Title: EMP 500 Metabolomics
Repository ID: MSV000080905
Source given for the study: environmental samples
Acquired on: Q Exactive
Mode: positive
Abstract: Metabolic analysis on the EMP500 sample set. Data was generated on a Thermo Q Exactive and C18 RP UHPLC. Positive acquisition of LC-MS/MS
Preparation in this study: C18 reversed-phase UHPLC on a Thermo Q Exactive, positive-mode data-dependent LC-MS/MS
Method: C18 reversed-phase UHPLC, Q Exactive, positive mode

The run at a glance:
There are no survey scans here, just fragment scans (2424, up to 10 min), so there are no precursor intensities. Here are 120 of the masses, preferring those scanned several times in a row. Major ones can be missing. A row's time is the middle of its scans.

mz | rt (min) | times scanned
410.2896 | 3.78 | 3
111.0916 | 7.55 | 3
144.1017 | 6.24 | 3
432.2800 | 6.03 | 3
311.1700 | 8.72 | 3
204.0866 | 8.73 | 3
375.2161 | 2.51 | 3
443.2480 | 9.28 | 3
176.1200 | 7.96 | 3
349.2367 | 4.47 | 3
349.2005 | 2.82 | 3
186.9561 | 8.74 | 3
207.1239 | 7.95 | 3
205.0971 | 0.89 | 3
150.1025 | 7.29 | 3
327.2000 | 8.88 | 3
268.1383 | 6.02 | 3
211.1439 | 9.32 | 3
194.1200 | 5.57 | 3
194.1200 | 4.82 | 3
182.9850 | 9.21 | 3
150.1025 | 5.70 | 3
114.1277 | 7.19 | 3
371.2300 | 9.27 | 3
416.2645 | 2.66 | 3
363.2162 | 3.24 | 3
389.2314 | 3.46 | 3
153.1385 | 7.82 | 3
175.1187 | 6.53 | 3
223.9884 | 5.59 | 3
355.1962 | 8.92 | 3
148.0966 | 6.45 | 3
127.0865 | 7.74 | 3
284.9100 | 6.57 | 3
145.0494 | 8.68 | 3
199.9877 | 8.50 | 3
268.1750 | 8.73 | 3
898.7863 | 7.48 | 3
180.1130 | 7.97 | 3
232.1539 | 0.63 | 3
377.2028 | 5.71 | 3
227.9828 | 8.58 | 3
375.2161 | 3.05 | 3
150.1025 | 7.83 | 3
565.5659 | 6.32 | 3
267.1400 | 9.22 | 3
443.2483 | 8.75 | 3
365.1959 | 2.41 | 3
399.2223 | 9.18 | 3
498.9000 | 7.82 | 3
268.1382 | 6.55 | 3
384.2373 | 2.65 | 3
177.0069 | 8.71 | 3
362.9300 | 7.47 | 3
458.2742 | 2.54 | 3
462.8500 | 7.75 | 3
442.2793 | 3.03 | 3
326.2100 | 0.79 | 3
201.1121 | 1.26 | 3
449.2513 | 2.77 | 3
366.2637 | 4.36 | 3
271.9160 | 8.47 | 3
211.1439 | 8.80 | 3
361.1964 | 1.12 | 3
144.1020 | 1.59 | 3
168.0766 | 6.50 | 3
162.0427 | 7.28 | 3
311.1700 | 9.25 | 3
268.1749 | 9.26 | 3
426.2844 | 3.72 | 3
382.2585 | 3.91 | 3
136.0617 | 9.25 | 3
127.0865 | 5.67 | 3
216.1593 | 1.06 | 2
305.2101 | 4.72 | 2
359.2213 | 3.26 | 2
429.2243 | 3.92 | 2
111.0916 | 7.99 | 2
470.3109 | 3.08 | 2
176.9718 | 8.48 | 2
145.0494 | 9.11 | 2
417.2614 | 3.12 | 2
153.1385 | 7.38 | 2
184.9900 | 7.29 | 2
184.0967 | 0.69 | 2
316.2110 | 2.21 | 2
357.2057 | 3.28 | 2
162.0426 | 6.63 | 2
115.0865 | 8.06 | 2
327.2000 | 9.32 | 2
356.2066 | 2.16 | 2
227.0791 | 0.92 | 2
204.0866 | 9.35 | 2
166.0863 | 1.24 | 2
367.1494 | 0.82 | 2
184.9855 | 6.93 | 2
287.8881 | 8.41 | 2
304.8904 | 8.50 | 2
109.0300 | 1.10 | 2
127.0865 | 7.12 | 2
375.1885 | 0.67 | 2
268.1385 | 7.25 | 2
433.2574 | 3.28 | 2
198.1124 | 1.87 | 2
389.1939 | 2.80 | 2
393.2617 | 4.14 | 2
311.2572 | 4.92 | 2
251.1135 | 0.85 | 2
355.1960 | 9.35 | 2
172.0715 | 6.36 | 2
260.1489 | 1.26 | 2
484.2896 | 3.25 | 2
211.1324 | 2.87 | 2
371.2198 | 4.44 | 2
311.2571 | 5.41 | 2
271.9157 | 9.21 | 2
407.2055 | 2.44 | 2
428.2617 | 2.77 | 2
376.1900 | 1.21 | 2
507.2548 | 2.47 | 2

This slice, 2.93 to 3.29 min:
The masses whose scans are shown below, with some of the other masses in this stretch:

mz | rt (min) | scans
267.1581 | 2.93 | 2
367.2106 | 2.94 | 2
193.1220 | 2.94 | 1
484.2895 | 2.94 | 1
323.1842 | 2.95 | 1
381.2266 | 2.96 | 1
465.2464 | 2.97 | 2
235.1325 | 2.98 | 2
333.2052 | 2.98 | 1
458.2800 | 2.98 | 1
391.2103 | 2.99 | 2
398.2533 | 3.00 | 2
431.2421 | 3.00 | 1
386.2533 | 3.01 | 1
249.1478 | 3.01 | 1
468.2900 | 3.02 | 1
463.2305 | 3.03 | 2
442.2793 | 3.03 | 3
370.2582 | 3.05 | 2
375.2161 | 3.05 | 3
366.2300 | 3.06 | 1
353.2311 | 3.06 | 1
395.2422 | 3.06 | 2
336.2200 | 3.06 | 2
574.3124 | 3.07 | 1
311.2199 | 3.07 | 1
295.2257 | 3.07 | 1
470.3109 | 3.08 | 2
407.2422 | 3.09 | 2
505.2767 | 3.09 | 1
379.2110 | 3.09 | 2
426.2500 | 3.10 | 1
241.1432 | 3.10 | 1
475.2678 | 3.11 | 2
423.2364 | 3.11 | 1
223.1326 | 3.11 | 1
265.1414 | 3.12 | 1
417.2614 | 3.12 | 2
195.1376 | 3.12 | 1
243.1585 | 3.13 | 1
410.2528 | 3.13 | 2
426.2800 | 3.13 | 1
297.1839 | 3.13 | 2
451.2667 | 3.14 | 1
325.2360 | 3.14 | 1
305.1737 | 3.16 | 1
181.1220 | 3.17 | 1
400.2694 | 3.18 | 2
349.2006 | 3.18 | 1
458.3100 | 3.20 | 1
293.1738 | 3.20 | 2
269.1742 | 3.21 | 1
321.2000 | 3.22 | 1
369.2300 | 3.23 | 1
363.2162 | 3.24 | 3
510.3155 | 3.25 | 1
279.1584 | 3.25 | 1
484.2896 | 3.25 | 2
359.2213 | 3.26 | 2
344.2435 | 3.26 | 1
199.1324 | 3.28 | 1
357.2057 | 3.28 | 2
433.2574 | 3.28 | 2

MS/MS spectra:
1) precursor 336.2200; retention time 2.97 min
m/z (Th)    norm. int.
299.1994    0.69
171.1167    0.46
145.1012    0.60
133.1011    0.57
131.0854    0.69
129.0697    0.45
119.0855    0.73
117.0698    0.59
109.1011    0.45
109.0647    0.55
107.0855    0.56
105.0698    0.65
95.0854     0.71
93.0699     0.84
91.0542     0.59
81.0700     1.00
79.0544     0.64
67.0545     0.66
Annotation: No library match. Formula candidates: C16H34NO4S+, score 0.79. Top candidate: [M+H]+ of C16H33NO4S. If C16H34NO4S+: fragments: 171.1167 C13H15+, 145.1012 C11H13+, 133.1011 C10H13+, 131.0854 C10H11+, 129.0697 C10H9+, 119.0855 C9H11+, 117.0698 C9H9+, 109.1011 C8H13+, 109.0647 C7H9O+, 107.0855 C8H11+, 105.0698 C8H9+, 95.0854 C7H11+, 93.0699 C7H9+, 91.0542 C7H7+, 81.0700 C6H9+, 79.0544 C6H7+, 67.0545 C5H7+.

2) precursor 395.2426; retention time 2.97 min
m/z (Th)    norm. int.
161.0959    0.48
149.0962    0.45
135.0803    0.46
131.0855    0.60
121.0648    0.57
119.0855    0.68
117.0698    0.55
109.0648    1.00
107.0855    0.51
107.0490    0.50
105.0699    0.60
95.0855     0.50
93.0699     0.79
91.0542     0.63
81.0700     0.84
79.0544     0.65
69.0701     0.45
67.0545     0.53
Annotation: Ion C22H35O6+, likely [M+H]+ of C22H34O6; structure open. Confidence 0.87.
Annotated peaks: 67.0545 = C5H7+; 69.0701 = C5H9+; 79.0544 = C6H7+; 81.0700 = C6H9+; 91.0542 = C7H7+; 93.0699 = C7H9+; 95.0855 = C7H11+; 105.0699 = C8H9+; 107.0490 = C7H7O+; 107.0855 = C8H11+; 109.0648 = C7H9O+; 117.0698 = C9H9+; 119.0855 = C9H11+; 121.0648 = C8H9O+; 131.0855 = C10H11+; 135.0803 = C9H11O+; 149.0962 = C10H13O+; 161.0959 = C11H13O+

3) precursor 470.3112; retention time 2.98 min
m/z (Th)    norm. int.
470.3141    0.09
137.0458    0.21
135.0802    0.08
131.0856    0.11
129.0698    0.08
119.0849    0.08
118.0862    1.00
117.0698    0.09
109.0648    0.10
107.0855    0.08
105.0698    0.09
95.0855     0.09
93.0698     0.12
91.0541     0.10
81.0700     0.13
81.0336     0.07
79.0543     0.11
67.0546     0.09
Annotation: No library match. Formula candidates: C25H44NO7+, score 0.81. If C25H44NO7+: fragments: 135.0802 C9H11O+, 131.0856 C10H11+, 129.0698 C10H9+, 119.0849 C9H11+, 118.0862 C5H12NO2+, 117.0698 C9H9+, 109.0648 C7H9O+, 107.0855 C8H11+, 105.0698 C8H9+, 95.0855 C7H11+, 93.0698 C7H9+, 91.0541 C7H7+, 81.0700 C6H9+, 81.0336 C5H5O+, 79.0543 C6H7+, 67.0546 C5H7+.

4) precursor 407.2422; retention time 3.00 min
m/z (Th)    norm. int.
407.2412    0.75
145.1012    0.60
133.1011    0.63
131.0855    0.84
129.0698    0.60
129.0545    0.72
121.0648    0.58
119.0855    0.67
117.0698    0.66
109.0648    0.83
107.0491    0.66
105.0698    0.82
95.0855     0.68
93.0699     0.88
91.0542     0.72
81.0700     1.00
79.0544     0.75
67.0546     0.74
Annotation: Best ion formula, uncertain: C21H36NaO6+. Another ion of the same compound would help confirm this. Confidence 0.72.
Annotated peaks: 67.0546 = C5H7+; 79.0544 = C6H7+; 81.0700 = C6H9+; 91.0542 = C7H7+; 93.0699 = C7H9+; 95.0855 = C7H11+; 105.0698 = C8H9+; 107.0491 = C7H7O+; 109.0648 = C7H9O+; 117.0698 = C9H9+; 119.0855 = C9H11+; 121.0648 = C8H9O+; 129.0545 = C6H9O3+; 129.0698 = C10H9+; 131.0855 = C10H11+; 133.1011 = C10H13+; 145.1012 = C11H13+; 407.2412 = precursor

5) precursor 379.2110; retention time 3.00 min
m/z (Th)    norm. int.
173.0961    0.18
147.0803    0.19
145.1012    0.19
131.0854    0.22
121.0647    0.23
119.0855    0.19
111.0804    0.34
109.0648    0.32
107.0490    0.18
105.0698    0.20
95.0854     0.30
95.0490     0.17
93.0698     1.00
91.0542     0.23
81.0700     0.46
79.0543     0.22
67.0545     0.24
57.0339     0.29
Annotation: Ion C21H31O6+, likely [M+H]+ of C21H30O6; structure open. Confidence 0.73.
Annotated peaks: 57.0339 = C3H5O+; 67.0545 = C5H7+; 79.0543 = C6H7+; 81.0700 = C6H9+; 91.0542 = C7H7+; 93.0698 = C7H9+; 95.0490 = C6H7O+; 95.0854 = C7H11+; 105.0698 = C8H9+; 107.0490 = C7H7O+; 109.0648 = C7H9O+; 111.0804 = C7H11O+; 119.0855 = C9H11+; 121.0647 = C8H9O+; 131.0854 = C10H11+; 145.1012 = C11H13+; 147.0803 = C10H11O+; 173.0961 = C12H13O+

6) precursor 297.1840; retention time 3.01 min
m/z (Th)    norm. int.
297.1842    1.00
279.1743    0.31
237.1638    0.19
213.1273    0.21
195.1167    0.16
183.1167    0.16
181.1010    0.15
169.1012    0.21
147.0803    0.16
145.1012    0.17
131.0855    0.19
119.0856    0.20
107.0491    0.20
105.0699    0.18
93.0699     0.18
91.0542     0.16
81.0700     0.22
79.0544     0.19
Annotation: Ion formula C20H25O2+; adduct and structure open. Confidence 1.00.
Annotated peaks: 79.0544 = C6H7+; 81.0700 = C6H9+; 91.0542 = C7H7+; 93.0699 = C7H9+; 105.0699 = C8H9+; 107.0491 = C7H7O+; 119.0856 = C9H11+; 131.0855 = C10H11+; 145.1012 = C11H13+; 147.0803 = C10H11O+; 169.1012 = C13H13+; 181.1010 = C14H13+; 183.1167 = C14H15+; 195.1167 = C15H15+; 213.1273 = C15H17O+; 237.1638 = C18H21+; 279.1743 = C20H23O+; 297.1842 = precursor

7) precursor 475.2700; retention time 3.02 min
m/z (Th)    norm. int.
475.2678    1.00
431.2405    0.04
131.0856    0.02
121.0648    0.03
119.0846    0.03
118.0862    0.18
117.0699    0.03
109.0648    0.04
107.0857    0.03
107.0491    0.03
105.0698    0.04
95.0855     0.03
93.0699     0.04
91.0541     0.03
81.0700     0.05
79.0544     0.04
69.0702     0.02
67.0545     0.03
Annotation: Best ion formula, uncertain: C27H39O7+. A better scan would help confirm this. Confidence 0.84.
Annotated peaks: 67.0545 = C5H7+; 69.0702 = C5H9+; 79.0544 = C6H7+; 81.0700 = C6H9+; 91.0541 = C7H7+; 93.0699 = C7H9+; 95.0855 = C7H11+; 105.0698 = C8H9+; 107.0491 = C7H7O+; 107.0857 = C8H11+; 109.0648 = C7H9O+; 117.0699 = C9H9+; 119.0846 = C9H11+; 121.0648 = C8H9O+; 131.0856 = C10H11+; 431.2405 = C25H35O6+; 475.2678 = precursor

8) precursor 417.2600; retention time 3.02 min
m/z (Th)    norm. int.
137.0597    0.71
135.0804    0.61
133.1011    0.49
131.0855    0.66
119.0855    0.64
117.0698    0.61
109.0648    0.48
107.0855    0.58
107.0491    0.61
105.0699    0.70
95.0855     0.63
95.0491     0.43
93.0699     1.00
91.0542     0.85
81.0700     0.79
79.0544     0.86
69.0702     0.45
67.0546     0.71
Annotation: Ion formula C25H37O5+; adduct and structure open. Confidence 0.99.
Annotated peaks: 67.0546 = C5H7+; 69.0702 = C5H9+; 79.0544 = C6H7+; 81.0700 = C6H9+; 91.0542 = C7H7+; 93.0699 = C7H9+; 95.0491 = C6H7O+; 95.0855 = C7H11+; 105.0699 = C8H9+; 107.0491 = C7H7O+; 107.0855 = C8H11+; 109.0648 = C7H9O+; 117.0698 = C9H9+; 119.0855 = C9H11+; 131.0855 = C10H11+; 133.1011 = C10H13+; 135.0804 = C9H11O+; 137.0597 = C8H9O2+

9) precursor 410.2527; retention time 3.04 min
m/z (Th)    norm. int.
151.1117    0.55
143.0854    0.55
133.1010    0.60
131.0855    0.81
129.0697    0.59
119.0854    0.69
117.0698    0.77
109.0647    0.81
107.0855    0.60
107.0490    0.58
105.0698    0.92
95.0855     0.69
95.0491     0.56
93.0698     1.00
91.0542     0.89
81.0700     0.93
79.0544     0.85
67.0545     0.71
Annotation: Ion formula C22H36NO6+; adduct and structure open. Confidence 0.98.
Annotated peaks: 67.0545 = C5H7+; 79.0544 = C6H7+; 81.0700 = C6H9+; 91.0542 = C7H7+; 93.0698 = C7H9+; 95.0491 = C6H7O+; 95.0855 = C7H11+; 105.0698 = C8H9+; 107.0490 = C7H7O+; 107.0855 = C8H11+; 109.0647 = C7H9O+; 117.0698 = C9H9+; 119.0854 = C9H11+; 129.0697 = C10H9+; 131.0855 = C10H11+; 133.1010 = C10H13+; 143.0854 = C11H11+; 151.1117 = C10H15O+
Candidates for C22H32O6 [M+NH4]+, with the chance of each: CCC=CCC=CCC=CC=CC1CC(C(CC=CCCC(=O)O)OO)OO1 0.14; 11-Hydroperoxy-H4-neuroprostane, CCC=CCC=CCC=CCC(C=CC1C2CC(OO2)C1CCC(=O)O)OO 0.10; not listed 0.76

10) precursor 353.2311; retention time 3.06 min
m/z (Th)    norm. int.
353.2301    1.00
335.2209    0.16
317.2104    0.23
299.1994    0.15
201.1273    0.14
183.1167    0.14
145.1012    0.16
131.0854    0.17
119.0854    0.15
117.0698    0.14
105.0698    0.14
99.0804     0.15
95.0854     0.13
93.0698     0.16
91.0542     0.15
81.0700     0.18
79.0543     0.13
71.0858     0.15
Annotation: Best ion formula, uncertain: C20H33O5+. A better scan would help confirm this. Confidence 0.84.
Annotated peaks: 71.0858 = C5H11+; 79.0543 = C6H7+; 81.0700 = C6H9+; 91.0542 = C7H7+; 93.0698 = C7H9+; 95.0854 = C7H11+; 99.0804 = C6H11O+; 105.0698 = C8H9+; 117.0698 = C9H9+; 119.0854 = C9H11+; 131.0854 = C10H11+; 145.1012 = C11H13+; 183.1167 = C14H15+; 299.1994 = C20H27O2+; 317.2104 = C20H29O3+; 335.2209 = C20H31O4+; 353.2301 = precursor

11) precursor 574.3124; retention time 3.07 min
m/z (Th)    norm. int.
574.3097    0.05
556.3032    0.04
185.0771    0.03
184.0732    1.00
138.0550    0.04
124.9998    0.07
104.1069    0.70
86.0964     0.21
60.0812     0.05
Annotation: Ion C28H49NO9P+, likely [M+H]+ of C28H48NO9P; structure open. Confidence 0.91.
Annotated peaks: 60.0812 = C3H10N+; 86.0964 = C5H12N+; 104.1069 = C5H14NO+; 124.9998 = C2H6O4P+; 184.0732 = C5H15NO4P+; 574.3097 = precursor

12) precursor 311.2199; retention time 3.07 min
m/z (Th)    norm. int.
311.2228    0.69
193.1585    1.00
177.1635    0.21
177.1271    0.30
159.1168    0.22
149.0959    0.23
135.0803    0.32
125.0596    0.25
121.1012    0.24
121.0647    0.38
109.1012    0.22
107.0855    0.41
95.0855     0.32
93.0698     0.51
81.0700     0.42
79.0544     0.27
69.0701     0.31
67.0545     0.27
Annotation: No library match. Formula candidates: C18H31O4+, score 0.50. By mass alone: 121.1012 C9H13+, 109.1012 C8H13+, 107.0855 C8H11+, 95.0855 C7H11+, 93.0698 C7H9+, 81.0700 C6H9+, 79.0544 C6H7+, 69.0701 C5H9+, 67.0545 C5H7+.

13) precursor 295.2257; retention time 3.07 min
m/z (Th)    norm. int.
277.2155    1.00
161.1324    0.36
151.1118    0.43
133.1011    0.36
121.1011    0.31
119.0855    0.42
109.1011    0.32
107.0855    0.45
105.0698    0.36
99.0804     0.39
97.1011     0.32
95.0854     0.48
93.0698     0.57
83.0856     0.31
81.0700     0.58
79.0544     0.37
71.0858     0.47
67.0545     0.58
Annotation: Ion formula C18H31O3+; adduct and structure open. Confidence 1.00.
Annotated peaks: 67.0545 = C5H7+; 71.0858 = C5H11+; 79.0544 = C6H7+; 81.0700 = C6H9+; 83.0856 = C6H11+; 93.0698 = C7H9+; 95.0854 = C7H11+; 97.1011 = C7H13+; 99.0804 = C6H11O+; 105.0698 = C8H9+; 107.0855 = C8H11+; 109.1011 = C8H13+; 119.0855 = C9H11+; 121.1011 = C9H13+; 133.1011 = C10H13+; 151.1118 = C10H15O+; 161.1324 = C12H17+; 277.2155 = C18H29O2+

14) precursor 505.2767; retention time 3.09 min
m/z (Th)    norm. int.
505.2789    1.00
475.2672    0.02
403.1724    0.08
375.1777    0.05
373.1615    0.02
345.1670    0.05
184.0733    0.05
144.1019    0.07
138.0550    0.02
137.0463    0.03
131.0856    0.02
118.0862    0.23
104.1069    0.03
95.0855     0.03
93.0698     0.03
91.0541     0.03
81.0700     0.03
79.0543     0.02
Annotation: Best ion formula, uncertain: C26H42NaO8+. Confidence 0.58.
Annotated peaks: 79.0543 = C6H7+; 81.0700 = C6H9+; 91.0541 = C7H7+; 93.0698 = C7H9+; 95.0855 = C7H11+; 131.0856 = C10H11+; 345.1670 = C18H26NaO5+; 373.1615 = C19H26NaO6+; 375.1777 = C19H28NaO6+; 403.1724 = C20H28NaO7+; 475.2672 = C25H40NaO7+; 505.2789 = precursor

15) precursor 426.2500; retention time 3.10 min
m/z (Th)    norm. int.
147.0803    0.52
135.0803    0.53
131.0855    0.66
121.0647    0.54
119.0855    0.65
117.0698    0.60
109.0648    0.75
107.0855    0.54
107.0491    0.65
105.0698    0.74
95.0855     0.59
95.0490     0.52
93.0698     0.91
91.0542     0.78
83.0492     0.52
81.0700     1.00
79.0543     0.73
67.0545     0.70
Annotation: Best ion formula, uncertain: C22H36NO7+. Confidence 0.69.
Annotated peaks: 67.0545 = C5H7+; 79.0543 = C6H7+; 81.0700 = C6H9+; 83.0492 = C5H7O+; 91.0542 = C7H7+; 93.0698 = C7H9+; 95.0490 = C6H7O+; 95.0855 = C7H11+; 105.0698 = C8H9+; 107.0491 = C7H7O+; 107.0855 = C8H11+; 109.0648 = C7H9O+; 117.0698 = C9H9+; 119.0855 = C9H11+; 121.0647 = C8H9O+; 131.0855 = C10H11+; 135.0803 = C9H11O+; 147.0803 = C10H11O+

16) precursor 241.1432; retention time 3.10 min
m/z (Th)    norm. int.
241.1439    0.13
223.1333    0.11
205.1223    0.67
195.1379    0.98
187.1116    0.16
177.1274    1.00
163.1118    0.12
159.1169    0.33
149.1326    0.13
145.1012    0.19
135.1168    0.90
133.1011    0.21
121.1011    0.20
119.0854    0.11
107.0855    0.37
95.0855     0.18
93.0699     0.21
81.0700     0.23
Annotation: Ion formula C13H21O4+; adduct and structure open. Confidence 1.00.
Annotated peaks: 81.0700 = C6H9+; 93.0699 = C7H9+; 95.0855 = C7H11+; 107.0855 = C8H11+; 119.0854 = C9H11+; 121.1011 = C9H13+; 133.1011 = C10H13+; 135.1168 = C10H15+; 145.1012 = C11H13+; 149.1326 = C11H17+; 159.1169 = C12H15+; 163.1118 = C11H15O+; 177.1274 = C12H17O+; 187.1116 = C13H15O+; 195.1379 = C12H19O2+; 205.1223 = C13H17O2+; 223.1333 = C13H19O3+; 241.1439 = precursor

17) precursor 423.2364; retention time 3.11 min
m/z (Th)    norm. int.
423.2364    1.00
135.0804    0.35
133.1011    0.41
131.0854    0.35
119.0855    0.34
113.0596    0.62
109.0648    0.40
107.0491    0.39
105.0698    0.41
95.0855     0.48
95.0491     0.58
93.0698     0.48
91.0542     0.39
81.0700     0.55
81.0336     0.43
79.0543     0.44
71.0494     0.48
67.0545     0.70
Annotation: Best ion formula, uncertain: C23H35O7+. Confidence 0.53.
Annotated peaks: 67.0545 = C5H7+; 71.0494 = C4H7O+; 79.0543 = C6H7+; 81.0336 = C5H5O+; 81.0700 = C6H9+; 91.0542 = C7H7+; 93.0698 = C7H9+; 95.0491 = C6H7O+; 95.0855 = C7H11+; 105.0698 = C8H9+; 107.0491 = C7H7O+; 109.0648 = C7H9O+; 113.0596 = C6H9O2+; 119.0855 = C9H11+; 131.0854 = C10H11+; 133.1011 = C10H13+; 135.0804 = C9H11O+; 423.2364 = precursor

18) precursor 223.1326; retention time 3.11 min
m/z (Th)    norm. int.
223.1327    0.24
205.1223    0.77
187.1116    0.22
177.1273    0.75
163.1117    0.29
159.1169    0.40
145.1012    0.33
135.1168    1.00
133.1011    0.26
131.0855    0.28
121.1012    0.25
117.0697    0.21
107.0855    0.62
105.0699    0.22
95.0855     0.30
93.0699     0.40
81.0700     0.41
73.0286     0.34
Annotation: Ion formula C13H19O3+; adduct and structure open. Confidence 1.00.
Annotated peaks: 73.0286 = C3H5O2+; 81.0700 = C6H9+; 93.0699 = C7H9+; 95.0855 = C7H11+; 105.0699 = C8H9+; 107.0855 = C8H11+; 117.0697 = C9H9+; 121.1012 = C9H13+; 131.0855 = C10H11+; 133.1011 = C10H13+; 135.1168 = C10H15+; 145.1012 = C11H13+; 159.1169 = C12H15+; 163.1117 = C11H15O+; 177.1273 = C12H17O+; 187.1116 = C13H15O+; 205.1223 = C13H17O2+; 223.1327 = precursor

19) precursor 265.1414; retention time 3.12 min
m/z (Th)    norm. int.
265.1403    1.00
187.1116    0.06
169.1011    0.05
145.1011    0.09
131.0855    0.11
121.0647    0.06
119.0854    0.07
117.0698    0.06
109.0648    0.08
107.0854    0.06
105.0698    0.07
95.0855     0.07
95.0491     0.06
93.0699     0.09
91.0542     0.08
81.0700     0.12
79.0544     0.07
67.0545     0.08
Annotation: Ion C13H22NaO4+, likely [M+Na]+ of C13H22O4; structure open. Confidence 0.72.
Annotated peaks: 67.0545 = C5H7+; 79.0544 = C6H7+; 81.0700 = C6H9+; 91.0542 = C7H7+; 93.0699 = C7H9+; 95.0491 = C6H7O+; 95.0855 = C7H11+; 105.0698 = C8H9+; 107.0854 = C8H11+; 109.0648 = C7H9O+; 117.0698 = C9H9+; 119.0854 = C9H11+; 121.0647 = C8H9O+; 131.0855 = C10H11+; 145.1011 = C11H13+; 169.1011 = C13H13+; 187.1116 = C13H15O+; 265.1403 = precursor

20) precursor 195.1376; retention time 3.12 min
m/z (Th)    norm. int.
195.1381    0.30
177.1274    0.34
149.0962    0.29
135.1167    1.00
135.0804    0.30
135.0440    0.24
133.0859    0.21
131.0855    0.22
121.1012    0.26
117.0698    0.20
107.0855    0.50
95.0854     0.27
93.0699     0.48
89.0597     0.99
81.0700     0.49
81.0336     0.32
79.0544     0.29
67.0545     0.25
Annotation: Ion C12H19O2+, likely [M+H]+ of C12H18O2; structure open. Confidence 0.83.
Annotated peaks: 67.0545 = C5H7+; 79.0544 = C6H7+; 81.0336 = C5H5O+; 81.0700 = C6H9+; 93.0699 = C7H9+; 95.0854 = C7H11+; 107.0855 = C8H11+; 117.0698 = C9H9+; 121.1012 = C9H13+; 131.0855 = C10H11+; 135.0804 = C9H11O+; 135.1167 = C10H15+; 149.0962 = C10H13O+; 177.1274 = C12H17O+; 195.1381 = precursor

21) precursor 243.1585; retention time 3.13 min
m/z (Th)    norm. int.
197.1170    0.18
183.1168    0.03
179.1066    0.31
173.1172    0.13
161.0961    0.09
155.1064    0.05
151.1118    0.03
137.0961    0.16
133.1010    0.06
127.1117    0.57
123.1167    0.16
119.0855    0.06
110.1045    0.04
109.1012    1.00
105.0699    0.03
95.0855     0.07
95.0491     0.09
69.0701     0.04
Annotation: Ion C13H23O4+, likely [M+H]+ of C13H22O4; structure open. Confidence 0.99.
Annotated peaks: 95.0491 = C6H7O+; 95.0855 = C7H11+; 109.1012 = C8H13+; 119.0855 = C9H11+; 123.1167 = C9H15+; 127.1117 = C8H15O+; 133.1010 = C10H13+; 137.0961 = C9H13O+; 155.1064 = C9H15O2+; 161.0961 = C11H13O+; 173.1172 = C9H17O3+; 179.1066 = C11H15O2+; 197.1170 = C11H17O3+
Candidates for C13H22O4 [M+H]+, with the chance of each: CCOC(=O)CC12OC(CCC1C)C(C)(C)O2 0.05; ethyl 3-methyl-2-(6-oxoheptyl)oxirane-2-carboxylate, CCOC(=O)C1(CCCCCC(C)=O)OC1C 0.03; not listed 0.92

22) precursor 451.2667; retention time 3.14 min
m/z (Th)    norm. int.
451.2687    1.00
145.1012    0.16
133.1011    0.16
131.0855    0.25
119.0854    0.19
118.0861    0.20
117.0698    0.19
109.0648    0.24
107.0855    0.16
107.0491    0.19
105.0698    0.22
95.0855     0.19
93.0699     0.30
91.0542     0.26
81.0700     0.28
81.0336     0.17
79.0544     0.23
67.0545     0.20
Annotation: Ion formula C25H39O7+; adduct and structure open. Confidence 1.00.
Annotated peaks: 67.0545 = C5H7+; 79.0544 = C6H7+; 81.0336 = C5H5O+; 81.0700 = C6H9+; 91.0542 = C7H7+; 93.0699 = C7H9+; 95.0855 = C7H11+; 105.0698 = C8H9+; 107.0491 = C7H7O+; 107.0855 = C8H11+; 109.0648 = C7H9O+; 117.0698 = C9H9+; 119.0854 = C9H11+; 131.0855 = C10H11+; 133.1011 = C10H13+; 145.1012 = C11H13+; 451.2687 = precursor

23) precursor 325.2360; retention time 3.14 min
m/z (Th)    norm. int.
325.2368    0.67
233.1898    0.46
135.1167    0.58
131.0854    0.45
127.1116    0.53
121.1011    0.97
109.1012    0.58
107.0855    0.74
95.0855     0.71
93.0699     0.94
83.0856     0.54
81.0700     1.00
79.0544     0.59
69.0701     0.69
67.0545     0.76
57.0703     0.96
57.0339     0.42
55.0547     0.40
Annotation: Probably MG 16:3, C19H32O4, as [M+H]+. Confidence 0.81.
Annotated peaks: 55.0547 = C4H7+; 57.0339 = C3H5O+; 57.0703 = C4H9+; 67.0545 = C5H7+; 69.0701 = C5H9+; 79.0544 = C6H7+; 81.0700 = C6H9+; 83.0856 = C6H11+; 93.0699 = C7H9+; 95.0855 = C7H11+; 107.0855 = C8H11+; 109.1012 = C8H13+; 121.1011 = C9H13+; 127.1116 = C8H15O+; 131.0854 = C10H11+; 135.1167 = C10H15+; 233.1898 = C16H25O+; 325.2368 = precursor

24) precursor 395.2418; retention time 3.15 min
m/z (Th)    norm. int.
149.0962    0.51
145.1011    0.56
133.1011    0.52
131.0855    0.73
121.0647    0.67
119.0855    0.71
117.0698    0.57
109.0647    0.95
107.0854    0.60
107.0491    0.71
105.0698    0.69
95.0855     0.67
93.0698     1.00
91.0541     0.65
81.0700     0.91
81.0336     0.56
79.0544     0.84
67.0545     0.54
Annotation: Ion C22H35O6+, likely [M+H]+ of C22H34O6; structure open. Confidence 0.88.
Annotated peaks: 67.0545 = C5H7+; 79.0544 = C6H7+; 81.0336 = C5H5O+; 81.0700 = C6H9+; 91.0541 = C7H7+; 93.0698 = C7H9+; 95.0855 = C7H11+; 105.0698 = C8H9+; 107.0491 = C7H7O+; 107.0854 = C8H11+; 109.0647 = C7H9O+; 117.0698 = C9H9+; 119.0855 = C9H11+; 121.0647 = C8H9O+; 131.0855 = C10H11+; 133.1011 = C10H13+; 145.1011 = C11H13+; 149.0962 = C10H13O+

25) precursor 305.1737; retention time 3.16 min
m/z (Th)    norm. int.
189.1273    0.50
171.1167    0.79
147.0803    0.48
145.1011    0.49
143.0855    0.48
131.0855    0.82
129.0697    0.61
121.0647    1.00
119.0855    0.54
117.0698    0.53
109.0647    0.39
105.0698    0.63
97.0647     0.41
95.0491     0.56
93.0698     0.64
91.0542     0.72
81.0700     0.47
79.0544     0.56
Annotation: Ion formula C18H25O4+; adduct and structure open. Confidence 1.00.
Annotated peaks: 79.0544 = C6H7+; 81.0700 = C6H9+; 91.0542 = C7H7+; 93.0698 = C7H9+; 95.0491 = C6H7O+; 97.0647 = C6H9O+; 105.0698 = C8H9+; 109.0647 = C7H9O+; 117.0698 = C9H9+; 119.0855 = C9H11+; 121.0647 = C8H9O+; 129.0697 = C10H9+; 131.0855 = C10H11+; 143.0855 = C11H11+; 145.1011 = C11H13+; 147.0803 = C10H11O+; 171.1167 = C13H15+; 189.1273 = C13H17O+

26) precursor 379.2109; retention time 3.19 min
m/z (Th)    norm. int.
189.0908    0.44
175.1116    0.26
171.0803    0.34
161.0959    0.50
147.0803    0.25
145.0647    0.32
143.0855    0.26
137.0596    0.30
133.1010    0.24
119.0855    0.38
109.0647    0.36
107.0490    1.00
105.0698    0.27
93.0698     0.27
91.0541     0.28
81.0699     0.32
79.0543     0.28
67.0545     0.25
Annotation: Ion formula C21H31O6+; adduct and structure open. Confidence 0.98.
Annotated peaks: 67.0545 = C5H7+; 79.0543 = C6H7+; 81.0699 = C6H9+; 91.0541 = C7H7+; 93.0698 = C7H9+; 105.0698 = C8H9+; 107.0490 = C7H7O+; 109.0647 = C7H9O+; 119.0855 = C9H11+; 133.1010 = C10H13+; 137.0596 = C8H9O2+; 143.0855 = C11H11+; 145.0647 = C10H9O+; 147.0803 = C10H11O+; 161.0959 = C11H13O+; 171.0803 = C12H11O+; 175.1116 = C12H15O+; 189.0908 = C12H13O2+

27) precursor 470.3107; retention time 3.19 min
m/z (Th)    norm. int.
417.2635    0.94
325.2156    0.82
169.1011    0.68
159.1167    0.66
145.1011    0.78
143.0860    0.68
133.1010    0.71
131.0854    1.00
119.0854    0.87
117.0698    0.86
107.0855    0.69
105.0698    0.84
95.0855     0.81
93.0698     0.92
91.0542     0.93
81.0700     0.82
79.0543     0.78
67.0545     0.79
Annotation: Tentatively the lipid MG 22:5;O3 (C25H40O7, [M+NH4]+). Confidence 0.54.
Annotated peaks: 67.0545 = C5H7+; 79.0543 = C6H7+; 81.0700 = C6H9+; 91.0542 = C7H7+; 93.0698 = C7H9+; 95.0855 = C7H11+; 105.0698 = C8H9+; 107.0855 = C8H11+; 117.0698 = C9H9+; 119.0854 = C9H11+; 131.0854 = C10H11+; 133.1010 = C10H13+; 143.0860 = C11H11+; 145.1011 = C11H13+; 159.1167 = C12H15+; 169.1011 = C13H13+; 325.2156 = C22H29O2+; 417.2635 = C25H37O5+

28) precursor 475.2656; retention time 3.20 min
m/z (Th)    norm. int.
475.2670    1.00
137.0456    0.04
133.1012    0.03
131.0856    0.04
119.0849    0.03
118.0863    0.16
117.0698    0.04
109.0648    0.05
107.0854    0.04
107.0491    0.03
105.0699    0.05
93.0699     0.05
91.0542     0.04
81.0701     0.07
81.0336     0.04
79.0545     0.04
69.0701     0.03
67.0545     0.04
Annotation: Elutes with scan 27, and together they fit one molecule, C25H40O7, as [M+NH4]+ there and [M+Na]+ here. From this scan alone: Best ion formula, uncertain: C27H39O7+. A better scan would help confirm this. Confidence 0.81.
Annotated peaks: 67.0545 = C5H7+; 69.0701 = C5H9+; 79.0545 = C6H7+; 81.0336 = C5H5O+; 81.0701 = C6H9+; 91.0542 = C7H7+; 93.0699 = C7H9+; 105.0699 = C8H9+; 107.0491 = C7H7O+; 107.0854 = C8H11+; 109.0648 = C7H9O+; 117.0698 = C9H9+; 119.0849 = C9H11+; 131.0856 = C10H11+; 133.1012 = C10H13+; 475.2670 = precursor

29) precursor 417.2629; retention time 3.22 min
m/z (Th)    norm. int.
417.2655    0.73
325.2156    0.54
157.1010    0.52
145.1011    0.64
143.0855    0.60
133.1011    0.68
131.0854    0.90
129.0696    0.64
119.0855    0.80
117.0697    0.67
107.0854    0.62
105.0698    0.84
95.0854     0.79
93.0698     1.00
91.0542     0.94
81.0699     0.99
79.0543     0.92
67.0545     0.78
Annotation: Ion formula C25H37O5+; adduct and structure open. Confidence 1.00.
Annotated peaks: 67.0545 = C5H7+; 79.0543 = C6H7+; 81.0699 = C6H9+; 91.0542 = C7H7+; 93.0698 = C7H9+; 95.0854 = C7H11+; 105.0698 = C8H9+; 107.0854 = C8H11+; 117.0697 = C9H9+; 119.0855 = C9H11+; 129.0696 = C10H9+; 131.0854 = C10H11+; 133.1011 = C10H13+; 143.0855 = C11H11+; 145.1011 = C11H13+; 157.1010 = C12H13+; 325.2156 = C22H29O2+; 417.2655 = precursor

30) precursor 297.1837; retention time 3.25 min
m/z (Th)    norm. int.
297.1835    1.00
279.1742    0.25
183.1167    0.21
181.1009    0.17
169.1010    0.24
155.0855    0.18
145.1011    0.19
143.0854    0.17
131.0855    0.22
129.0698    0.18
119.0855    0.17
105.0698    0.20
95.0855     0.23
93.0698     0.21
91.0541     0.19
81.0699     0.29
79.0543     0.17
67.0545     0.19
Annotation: Ion formula C20H25O2+; adduct and structure open. Confidence 1.00.
Annotated peaks: 67.0545 = C5H7+; 79.0543 = C6H7+; 81.0699 = C6H9+; 91.0541 = C7H7+; 93.0698 = C7H9+; 95.0855 = C7H11+; 105.0698 = C8H9+; 119.0855 = C9H11+; 129.0698 = C10H9+; 131.0855 = C10H11+; 143.0854 = C11H11+; 145.1011 = C11H13+; 155.0855 = C12H11+; 169.1010 = C13H13+; 181.1009 = C14H13+; 183.1167 = C14H15+; 279.1742 = C20H23O+; 297.1835 = precursor

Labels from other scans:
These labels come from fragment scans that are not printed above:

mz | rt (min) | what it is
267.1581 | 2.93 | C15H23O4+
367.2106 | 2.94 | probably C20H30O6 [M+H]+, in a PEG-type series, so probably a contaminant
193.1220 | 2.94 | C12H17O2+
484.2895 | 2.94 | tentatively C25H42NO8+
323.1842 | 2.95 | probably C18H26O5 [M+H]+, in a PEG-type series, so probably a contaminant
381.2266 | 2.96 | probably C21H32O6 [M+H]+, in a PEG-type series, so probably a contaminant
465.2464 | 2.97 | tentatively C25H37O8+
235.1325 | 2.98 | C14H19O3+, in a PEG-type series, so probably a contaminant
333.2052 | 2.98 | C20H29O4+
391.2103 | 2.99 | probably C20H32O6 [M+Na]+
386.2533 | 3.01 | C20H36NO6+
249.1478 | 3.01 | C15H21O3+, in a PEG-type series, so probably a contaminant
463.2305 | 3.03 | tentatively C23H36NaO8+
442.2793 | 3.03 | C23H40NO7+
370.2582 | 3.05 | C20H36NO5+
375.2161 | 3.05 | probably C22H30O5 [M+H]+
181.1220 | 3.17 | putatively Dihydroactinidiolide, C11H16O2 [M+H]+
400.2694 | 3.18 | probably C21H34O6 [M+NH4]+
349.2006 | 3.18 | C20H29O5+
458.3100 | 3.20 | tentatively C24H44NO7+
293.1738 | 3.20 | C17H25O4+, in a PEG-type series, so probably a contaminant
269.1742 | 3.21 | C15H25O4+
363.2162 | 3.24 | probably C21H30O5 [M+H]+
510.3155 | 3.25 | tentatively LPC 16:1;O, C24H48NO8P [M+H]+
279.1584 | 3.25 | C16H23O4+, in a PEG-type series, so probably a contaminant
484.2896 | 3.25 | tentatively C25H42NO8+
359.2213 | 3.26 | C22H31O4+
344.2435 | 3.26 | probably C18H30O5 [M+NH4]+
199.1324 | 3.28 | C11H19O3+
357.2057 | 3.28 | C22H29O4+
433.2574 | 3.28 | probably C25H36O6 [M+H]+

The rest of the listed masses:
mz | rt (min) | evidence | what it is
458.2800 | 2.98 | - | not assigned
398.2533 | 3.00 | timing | probably [M+NH4]+ of the molecule that gives 381.2266 (C21H32O6), in a PEG-type series, so probably a contaminant
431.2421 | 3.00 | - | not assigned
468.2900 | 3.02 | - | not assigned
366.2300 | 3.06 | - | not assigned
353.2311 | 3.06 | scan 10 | tentatively C20H33O5+
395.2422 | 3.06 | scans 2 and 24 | probably C22H34O6 [M+H]+
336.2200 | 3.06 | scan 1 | not assigned
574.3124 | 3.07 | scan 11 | probably C28H48NO9P [M+H]+
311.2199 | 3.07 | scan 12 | not assigned
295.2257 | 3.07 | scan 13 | C18H31O3+
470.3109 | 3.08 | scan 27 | tentatively MG 22:5;O3, C25H40O7 [M+NH4]+
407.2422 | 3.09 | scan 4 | tentatively C21H36NaO6+
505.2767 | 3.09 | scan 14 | tentatively C26H42NaO8+
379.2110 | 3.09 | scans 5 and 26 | probably C21H30O6 [M+H]+
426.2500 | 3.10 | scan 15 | tentatively C22H36NO7+
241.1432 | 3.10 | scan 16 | C13H21O4+
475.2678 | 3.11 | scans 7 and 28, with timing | tentatively C27H39O7+, though it may just be [M+Na]+ of the molecule that gives 470.3109 (tentatively MG 22:5;O3)
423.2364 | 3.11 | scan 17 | tentatively C23H35O7+
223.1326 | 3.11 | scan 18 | C13H19O3+
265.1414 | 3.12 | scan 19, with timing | probably [M+Na]+ of the molecule that gives 243.1585 (C13H22O4)
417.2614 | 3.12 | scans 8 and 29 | C25H37O5+
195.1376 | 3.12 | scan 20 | probably C12H18O2 [M+H]+
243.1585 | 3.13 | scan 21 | probably C13H22O4 [M+H]+
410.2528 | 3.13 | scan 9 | C22H36NO6+
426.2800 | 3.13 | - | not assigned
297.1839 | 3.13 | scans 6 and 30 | C20H25O2+
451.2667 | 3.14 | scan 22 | C25H39O7+
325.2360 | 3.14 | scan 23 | likely MG 16:3, C19H32O4 [M+H]+
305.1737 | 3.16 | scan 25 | C18H25O4+
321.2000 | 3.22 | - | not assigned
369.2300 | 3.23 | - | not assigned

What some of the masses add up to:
- At 2.96 min, 2 masses probably come from one molecule, C21H32O6, in a PEG-type series, so probably a contaminant: 381.2266 [M+H]+ and 398.2533 [M+NH4]+.
- At 3.13 min, 2 masses probably come from one molecule, C13H22O4: 243.1585 [M+H]+ and 265.1414 [M+Na]+.